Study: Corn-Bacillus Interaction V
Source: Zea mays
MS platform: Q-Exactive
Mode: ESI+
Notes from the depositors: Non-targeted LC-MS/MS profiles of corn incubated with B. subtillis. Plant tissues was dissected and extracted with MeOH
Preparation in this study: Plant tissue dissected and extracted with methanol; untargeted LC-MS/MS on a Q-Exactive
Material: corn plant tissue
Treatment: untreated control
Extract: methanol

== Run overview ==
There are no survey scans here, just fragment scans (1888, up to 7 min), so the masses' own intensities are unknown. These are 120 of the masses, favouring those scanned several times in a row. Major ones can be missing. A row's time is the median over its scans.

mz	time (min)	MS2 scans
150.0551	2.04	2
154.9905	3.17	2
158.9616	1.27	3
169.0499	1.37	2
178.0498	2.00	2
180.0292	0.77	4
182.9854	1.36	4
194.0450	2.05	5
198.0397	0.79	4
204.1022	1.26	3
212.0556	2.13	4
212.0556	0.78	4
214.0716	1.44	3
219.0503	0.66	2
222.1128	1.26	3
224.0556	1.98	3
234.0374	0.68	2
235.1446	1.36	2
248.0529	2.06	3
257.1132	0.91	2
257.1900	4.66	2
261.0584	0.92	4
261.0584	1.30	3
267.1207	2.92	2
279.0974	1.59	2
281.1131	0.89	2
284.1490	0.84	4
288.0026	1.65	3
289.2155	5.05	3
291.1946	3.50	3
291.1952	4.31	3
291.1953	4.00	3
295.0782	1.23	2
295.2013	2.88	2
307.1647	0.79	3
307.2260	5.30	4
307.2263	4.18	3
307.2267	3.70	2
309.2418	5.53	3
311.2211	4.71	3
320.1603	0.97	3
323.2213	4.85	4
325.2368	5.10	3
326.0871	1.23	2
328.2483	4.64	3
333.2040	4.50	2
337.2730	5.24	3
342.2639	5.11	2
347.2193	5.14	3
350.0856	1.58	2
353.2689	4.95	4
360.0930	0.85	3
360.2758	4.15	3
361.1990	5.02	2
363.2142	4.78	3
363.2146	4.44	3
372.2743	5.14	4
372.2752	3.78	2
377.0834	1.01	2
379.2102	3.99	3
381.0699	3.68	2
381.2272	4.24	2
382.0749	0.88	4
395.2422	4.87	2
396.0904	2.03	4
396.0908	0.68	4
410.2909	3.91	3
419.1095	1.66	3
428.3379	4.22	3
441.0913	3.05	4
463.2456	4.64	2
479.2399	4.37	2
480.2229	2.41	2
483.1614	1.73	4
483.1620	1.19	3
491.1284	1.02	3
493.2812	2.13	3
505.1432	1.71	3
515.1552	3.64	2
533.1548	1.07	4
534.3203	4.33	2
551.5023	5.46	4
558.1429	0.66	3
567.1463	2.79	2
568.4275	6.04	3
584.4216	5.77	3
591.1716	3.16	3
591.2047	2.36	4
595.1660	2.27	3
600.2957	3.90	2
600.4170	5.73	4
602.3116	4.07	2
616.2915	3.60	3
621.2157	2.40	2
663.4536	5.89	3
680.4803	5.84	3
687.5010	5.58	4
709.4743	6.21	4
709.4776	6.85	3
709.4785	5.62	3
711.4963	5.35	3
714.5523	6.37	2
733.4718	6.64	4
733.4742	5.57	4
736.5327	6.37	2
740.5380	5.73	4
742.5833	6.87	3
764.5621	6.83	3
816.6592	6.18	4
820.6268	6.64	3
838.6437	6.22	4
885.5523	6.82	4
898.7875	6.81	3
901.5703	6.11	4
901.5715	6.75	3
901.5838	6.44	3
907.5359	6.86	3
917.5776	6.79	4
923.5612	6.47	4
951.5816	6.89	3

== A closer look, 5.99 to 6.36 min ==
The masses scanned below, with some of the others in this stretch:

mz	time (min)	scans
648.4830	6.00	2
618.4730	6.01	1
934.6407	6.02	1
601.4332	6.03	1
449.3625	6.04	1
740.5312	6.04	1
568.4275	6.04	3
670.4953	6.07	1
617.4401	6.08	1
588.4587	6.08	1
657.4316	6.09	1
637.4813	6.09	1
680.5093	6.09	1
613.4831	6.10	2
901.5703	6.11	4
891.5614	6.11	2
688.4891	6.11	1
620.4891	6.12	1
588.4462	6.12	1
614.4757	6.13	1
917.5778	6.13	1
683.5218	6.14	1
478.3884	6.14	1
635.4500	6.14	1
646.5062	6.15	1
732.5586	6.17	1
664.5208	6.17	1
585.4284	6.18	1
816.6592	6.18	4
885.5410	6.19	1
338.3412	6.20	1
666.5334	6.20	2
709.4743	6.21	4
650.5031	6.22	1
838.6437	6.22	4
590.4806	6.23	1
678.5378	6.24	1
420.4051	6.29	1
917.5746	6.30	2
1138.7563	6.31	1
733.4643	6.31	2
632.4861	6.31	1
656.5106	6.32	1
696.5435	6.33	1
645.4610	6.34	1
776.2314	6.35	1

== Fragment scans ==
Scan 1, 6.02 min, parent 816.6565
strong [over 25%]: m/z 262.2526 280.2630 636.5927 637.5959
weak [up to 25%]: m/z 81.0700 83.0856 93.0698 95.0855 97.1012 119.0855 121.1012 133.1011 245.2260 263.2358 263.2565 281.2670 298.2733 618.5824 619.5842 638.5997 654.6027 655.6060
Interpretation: Precursor loses C6H10O5 to 654.6027, C6H12O6 to 636.5927. Assigned product ions: 654.6027 C40H80NO5+, 637.5959 C44H77O2+, 636.5927 C40H78NO4+, 298.2733 C18H36NO2+, 280.2630 C18H34NO+, 262.2526 C18H32N+. C46H90NO10+; most likely C46H89NO10 as [M+H]+. No structure assigned. Confidence 0.85.

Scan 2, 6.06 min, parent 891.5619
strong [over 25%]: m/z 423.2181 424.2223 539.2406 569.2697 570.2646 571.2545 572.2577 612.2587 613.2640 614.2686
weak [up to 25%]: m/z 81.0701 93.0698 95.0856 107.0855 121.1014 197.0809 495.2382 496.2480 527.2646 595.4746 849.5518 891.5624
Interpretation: Precursor loses C2H2O to 849.5518. By mass alone: 121.1014 C9H13+, 107.0855 C8H11+, 95.0856 C7H11+, 93.0698 C7H9+, 81.0701 C6H9+. No formula scored well. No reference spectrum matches.

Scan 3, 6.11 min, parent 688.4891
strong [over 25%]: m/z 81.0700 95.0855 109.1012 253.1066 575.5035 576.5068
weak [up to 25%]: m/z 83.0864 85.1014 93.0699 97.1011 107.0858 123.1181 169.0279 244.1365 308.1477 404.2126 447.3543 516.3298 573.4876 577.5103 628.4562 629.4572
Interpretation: Best ion formula, uncertain: C37H71NO8P+. Confidence 0.85. Class: Glycerophospholipids. A better scan would help confirm this.

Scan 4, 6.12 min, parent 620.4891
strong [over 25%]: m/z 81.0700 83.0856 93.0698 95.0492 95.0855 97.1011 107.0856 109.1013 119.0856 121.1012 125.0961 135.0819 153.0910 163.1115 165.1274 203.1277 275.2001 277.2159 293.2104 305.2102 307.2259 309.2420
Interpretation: Tentative formulas, best first: C37H66NO6+ 0.59. Top candidate: [M+NH4]+ of C37H62O6. Under C37H66NO6+: fragments: 307.2259 C19H31O3+, 293.2104 C18H29O3+, 203.1277 C10H19O4+, 125.0961 C8H13O+. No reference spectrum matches.

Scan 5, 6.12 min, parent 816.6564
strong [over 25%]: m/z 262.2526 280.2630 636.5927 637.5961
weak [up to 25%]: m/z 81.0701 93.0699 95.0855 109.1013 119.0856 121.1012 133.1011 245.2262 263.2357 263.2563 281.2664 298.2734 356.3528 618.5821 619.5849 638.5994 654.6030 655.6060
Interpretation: Precursor loses C6H10O5 to 654.6030, C6H12O6 to 636.5927. Peaks explained: 636.5927 C40H78NO4+, 262.2526 C18H32N+. C46H90NO10+; most likely C46H89NO10 as [M+H]+. No structure assigned. Confidence 0.85.

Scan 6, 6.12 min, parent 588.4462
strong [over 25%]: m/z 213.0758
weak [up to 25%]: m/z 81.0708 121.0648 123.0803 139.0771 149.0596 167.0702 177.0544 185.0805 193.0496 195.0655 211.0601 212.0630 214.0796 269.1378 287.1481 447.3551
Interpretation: Assigned product ions: 213.0758 C10H13O5+, 195.0655 C10H11O4+, 167.0702 C9H11O3+. C32H62NO8+; most likely C32H58O8 as [M+NH4]+. No structure assigned. Confidence 0.85. Class: Carboxylic acids and derivatives.
Structure candidates for C32H58O8 [M+NH4]+, most likely first: 0.27 tris(2-ethylhexyl) 2-acetyloxypropane-1,2,3-tricarboxylate, CCCCC(CC)COC(=O)CC(CC(=O)OCC(CC)CCCC)(OC(C)=O)C(=O)OCC(CC)CCCC; 0.73 other

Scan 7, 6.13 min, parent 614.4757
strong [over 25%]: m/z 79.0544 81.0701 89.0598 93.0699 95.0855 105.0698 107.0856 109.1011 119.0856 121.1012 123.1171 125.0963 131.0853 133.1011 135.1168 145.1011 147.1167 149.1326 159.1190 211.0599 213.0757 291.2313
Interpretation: By mass alone: 121.1012 C9H13+, 107.0856 C8H11+, 95.0855 C7H11+, 93.0699 C7H9+, 81.0701 C6H9+. Tentative formulas, best first: C38H64NO5+ 0.31. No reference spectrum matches.

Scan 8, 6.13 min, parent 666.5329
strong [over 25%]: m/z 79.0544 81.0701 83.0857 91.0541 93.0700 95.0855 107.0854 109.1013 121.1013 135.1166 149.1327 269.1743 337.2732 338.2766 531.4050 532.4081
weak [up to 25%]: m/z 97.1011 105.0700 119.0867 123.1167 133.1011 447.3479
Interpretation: Fragment formulas: 337.2732 C21H37O3+, 109.1013 C8H13+, 107.0854 C8H11+, 95.0855 C7H11+, 93.0700 C7H9+, 81.0701 C6H9+. Best ion formula, uncertain: C39H72NO7+. Confidence 0.56.

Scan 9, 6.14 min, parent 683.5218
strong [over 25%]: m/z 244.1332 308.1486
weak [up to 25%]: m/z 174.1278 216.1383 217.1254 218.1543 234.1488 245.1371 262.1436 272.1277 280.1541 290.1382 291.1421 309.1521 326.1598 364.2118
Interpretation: Fragment formulas: 308.1486 C16H22NO5+, 262.1436 C15H20NO3+, 244.1332 C15H18NO2+. Best ion formula, uncertain: C38H71N2O8+. Confidence 0.58.

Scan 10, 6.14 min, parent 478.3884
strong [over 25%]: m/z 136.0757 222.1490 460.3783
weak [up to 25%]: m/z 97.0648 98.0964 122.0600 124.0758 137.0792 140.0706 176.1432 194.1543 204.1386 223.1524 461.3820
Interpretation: Fragments: 460.3783 C29H50NO3+, 222.1490 C13H20NO2+, 136.0757 C8H10NO+, 124.0758 C7H10NO+. Composition C29H52NO4+; not identified further. Confidence 0.98.

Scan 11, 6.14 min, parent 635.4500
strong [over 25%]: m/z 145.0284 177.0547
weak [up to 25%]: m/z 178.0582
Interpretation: Fragments: 177.0547 C10H9O3+, 145.0284 C9H5O2+. [M+H]+ of C37H62O8; a weak lead is COc1cc(C=CC(=O)OCCCCCCCCCCCCCCCCCCCCCCCC(=O)OCC(O)CO)ccc1O or something close to it. Confidence 0.52. Class: Cinnamic acids and derivatives.
Structure candidates for C37H62O8 [M+H]+, most likely first: 0.24 COc1cc(C=CC(=O)OCCCCCCCCCCCCCCCCCCCCCCCC(=O)OCC(O)CO)ccc1O; 0.03 COc1cc(C=CC(=O)OCC(O)COC(=O)CCCCCCCCCCCCCCCCCCCCCCCO)ccc1O (in silico); 0.73 other

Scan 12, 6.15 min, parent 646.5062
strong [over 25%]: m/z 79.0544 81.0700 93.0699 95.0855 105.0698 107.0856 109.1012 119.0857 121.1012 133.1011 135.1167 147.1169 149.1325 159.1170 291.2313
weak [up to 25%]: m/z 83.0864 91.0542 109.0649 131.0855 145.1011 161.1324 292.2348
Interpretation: By mass alone: 135.1167 C10H15+, 121.1012 C9H13+, 107.0856 C8H11+, 93.0699 C7H9+, 81.0700 C6H9+. Tentative formulas, best first: C39H68NO6+ 0.34. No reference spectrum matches.

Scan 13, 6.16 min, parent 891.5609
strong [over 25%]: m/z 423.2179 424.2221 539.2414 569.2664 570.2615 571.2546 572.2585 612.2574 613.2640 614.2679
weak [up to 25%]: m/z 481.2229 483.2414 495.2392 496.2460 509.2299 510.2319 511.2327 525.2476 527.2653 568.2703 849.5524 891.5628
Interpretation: Precursor loses C2H2O to 849.5524. No formula scored well. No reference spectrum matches.

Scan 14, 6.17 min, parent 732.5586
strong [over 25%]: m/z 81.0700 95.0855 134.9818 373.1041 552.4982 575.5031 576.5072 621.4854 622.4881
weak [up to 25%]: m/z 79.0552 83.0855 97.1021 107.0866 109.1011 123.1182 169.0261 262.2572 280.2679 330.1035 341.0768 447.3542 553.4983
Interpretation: Precursor loses C6H12O6 to 552.4982. Best ion formula, uncertain: C40H79NO8P+. A better scan would help confirm this. Confidence 0.60.

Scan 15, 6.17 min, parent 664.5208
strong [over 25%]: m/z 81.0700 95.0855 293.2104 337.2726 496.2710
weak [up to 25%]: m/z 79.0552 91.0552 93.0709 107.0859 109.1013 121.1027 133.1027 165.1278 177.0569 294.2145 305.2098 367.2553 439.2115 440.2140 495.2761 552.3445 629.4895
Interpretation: By mass alone: 109.1013 C8H13+, 107.0859 C8H11+, 95.0855 C7H11+, 93.0709 C7H9+, 81.0700 C6H9+. No formula scored well. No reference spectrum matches.

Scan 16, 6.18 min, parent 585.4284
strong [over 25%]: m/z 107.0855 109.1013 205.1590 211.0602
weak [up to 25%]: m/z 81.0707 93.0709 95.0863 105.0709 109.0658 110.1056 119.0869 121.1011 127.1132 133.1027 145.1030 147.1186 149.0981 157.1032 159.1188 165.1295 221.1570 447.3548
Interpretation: Assigned ions: 205.1590 C14H21O+, 109.1013 C8H13+. C40H57O3+; most likely C40H56O3 as [M+H]+. No structure assigned. Confidence 0.88. Class: Prenol lipids.
Structure candidates for C40H56O3 [M+H]+, most likely first: 0.08 CC(=O)CCCC(C)(C)C(=O)C=CC(C)=CC=CC(C)=CC=CC=C(C)C=CC=C(C)C=CC12OC1(C)CCCC2(C)C; 0.07 CC(C#CC1=C(C)CC(O)CC1(C)C)=CCCC(C)=CC=CC=C(C)C=CC=C(C)C=CC12OC1(C)CC(O)CC2(C)C; 0.05 capsanthin, CC(C=CC=C(C)C=CC(=O)C1(C)CC(O)CC1(C)C)=CC=CC=C(C)C=CC=C(C)C=CC1=C(C)CC(O)CC1(C)C; 0.80 other

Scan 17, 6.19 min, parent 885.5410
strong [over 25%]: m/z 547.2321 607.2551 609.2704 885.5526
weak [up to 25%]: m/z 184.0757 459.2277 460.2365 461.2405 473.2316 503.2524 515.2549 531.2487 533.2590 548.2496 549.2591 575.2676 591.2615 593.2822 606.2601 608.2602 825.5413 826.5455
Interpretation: No formula scored well. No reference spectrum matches.

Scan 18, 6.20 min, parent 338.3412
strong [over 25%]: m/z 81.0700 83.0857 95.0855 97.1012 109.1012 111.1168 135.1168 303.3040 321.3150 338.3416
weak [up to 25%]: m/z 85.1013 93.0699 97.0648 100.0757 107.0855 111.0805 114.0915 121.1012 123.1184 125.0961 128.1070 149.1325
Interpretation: Precursor loses NH3 to 321.3150, H2O + NH3 to 303.3040. Peaks explained: 321.3150 C22H41O+, 97.1012 C7H13+, 83.0857 C6H11+. C22H44NO+; most likely C22H43NO as [M+H]+. No structure assigned. Confidence 0.98. Class: Fatty Acyls.

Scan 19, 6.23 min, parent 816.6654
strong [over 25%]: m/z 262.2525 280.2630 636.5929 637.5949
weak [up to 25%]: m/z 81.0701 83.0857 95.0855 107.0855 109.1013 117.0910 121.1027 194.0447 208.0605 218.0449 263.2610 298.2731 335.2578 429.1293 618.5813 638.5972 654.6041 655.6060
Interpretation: By mass alone: 109.1013 C8H13+, 107.0855 C8H11+, 95.0855 C7H11+, 83.0857 C6H11+, 81.0701 C6H9+. No formula scored well. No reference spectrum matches.

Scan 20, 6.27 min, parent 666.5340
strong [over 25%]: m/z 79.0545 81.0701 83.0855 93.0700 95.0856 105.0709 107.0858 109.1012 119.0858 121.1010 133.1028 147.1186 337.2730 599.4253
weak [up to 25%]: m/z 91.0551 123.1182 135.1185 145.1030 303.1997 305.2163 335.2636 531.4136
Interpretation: Fragments: 95.0856 C7H11+, 81.0701 C6H9+. Best ion formula, uncertain: C39H72NO7+. Confidence 0.56.

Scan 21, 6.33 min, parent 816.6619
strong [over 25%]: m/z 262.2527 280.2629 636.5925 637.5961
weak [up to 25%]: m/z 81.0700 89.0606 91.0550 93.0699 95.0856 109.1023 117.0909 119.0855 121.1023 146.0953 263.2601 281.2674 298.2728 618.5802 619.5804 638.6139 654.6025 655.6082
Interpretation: Assigned ions: 637.5961 C44H77O2+, 636.5925 C40H78NO4+, 280.2629 C18H34NO+, 262.2527 C18H32N+. C46H90NO10+; most likely C46H89NO10 as [M+H]+. No structure assigned. Confidence 0.84.

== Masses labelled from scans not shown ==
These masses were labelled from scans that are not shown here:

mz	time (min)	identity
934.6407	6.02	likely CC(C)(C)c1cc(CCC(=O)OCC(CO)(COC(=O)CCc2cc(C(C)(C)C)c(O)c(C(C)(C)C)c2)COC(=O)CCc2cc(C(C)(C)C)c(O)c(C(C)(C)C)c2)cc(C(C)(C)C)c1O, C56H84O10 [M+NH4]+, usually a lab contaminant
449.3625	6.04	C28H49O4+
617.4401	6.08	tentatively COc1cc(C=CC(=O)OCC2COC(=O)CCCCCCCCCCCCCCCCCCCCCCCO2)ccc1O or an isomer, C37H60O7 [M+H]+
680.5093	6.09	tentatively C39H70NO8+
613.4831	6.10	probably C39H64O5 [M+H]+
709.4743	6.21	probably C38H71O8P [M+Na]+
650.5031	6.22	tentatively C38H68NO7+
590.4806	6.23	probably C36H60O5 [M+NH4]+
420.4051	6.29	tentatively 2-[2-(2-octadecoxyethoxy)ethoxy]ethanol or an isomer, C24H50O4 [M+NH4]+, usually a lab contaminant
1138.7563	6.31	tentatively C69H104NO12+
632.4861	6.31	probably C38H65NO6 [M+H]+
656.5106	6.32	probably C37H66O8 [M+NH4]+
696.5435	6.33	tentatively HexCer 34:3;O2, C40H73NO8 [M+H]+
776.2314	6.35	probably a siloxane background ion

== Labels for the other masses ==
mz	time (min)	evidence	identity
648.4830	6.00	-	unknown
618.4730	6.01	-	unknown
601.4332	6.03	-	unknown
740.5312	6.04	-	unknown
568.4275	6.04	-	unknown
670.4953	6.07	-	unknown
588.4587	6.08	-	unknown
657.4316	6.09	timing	probably [M+Na]+ of the molecule that gives 635.4500 (C37H62O8)
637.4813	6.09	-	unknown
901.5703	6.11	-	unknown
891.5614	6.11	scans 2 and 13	unknown
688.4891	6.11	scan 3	tentatively C37H71NO8P+
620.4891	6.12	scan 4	unknown
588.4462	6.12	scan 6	probably C32H58O8 [M+NH4]+
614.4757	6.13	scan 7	unknown
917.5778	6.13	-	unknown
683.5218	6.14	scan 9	tentatively C38H71N2O8+
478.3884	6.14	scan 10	C29H52NO4+
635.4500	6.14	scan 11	tentatively COc1cc(C=CC(=O)OCCCCCCCCCCCCCCCCCCCCCCCC(=O)OCC(O)CO)ccc1O or an isomer, C37H62O8 [M+H]+
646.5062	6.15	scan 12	unknown
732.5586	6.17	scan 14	tentatively C40H79NO8P+
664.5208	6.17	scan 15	unknown
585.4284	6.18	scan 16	probably C40H56O3 [M+H]+
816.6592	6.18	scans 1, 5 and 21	probably C46H89NO10 [M+H]+
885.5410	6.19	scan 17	unknown
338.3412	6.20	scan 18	probably C22H43NO [M+H]+
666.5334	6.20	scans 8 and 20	tentatively C39H72NO7+
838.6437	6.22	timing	probably [M+Na]+ of the molecule that gives 816.6592 (C46H89NO10)
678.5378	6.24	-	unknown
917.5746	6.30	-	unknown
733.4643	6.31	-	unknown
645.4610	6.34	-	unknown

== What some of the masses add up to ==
- At 6.14 min, 2 masses probably come from one molecule, tentatively COc1cc(C=CC(=O)OCCCCCCCCCCCCCCCCCCCCCCCC(=O)OCC(O)CO)ccc1O or an isomer (C37H62O8): 635.4500 [M+H]+ and 657.4316 [M+Na]+.
- At 6.18 min, 2 masses probably come from one molecule, C46H89NO10: 816.6592 [M+H]+ and 838.6437 [M+Na]+.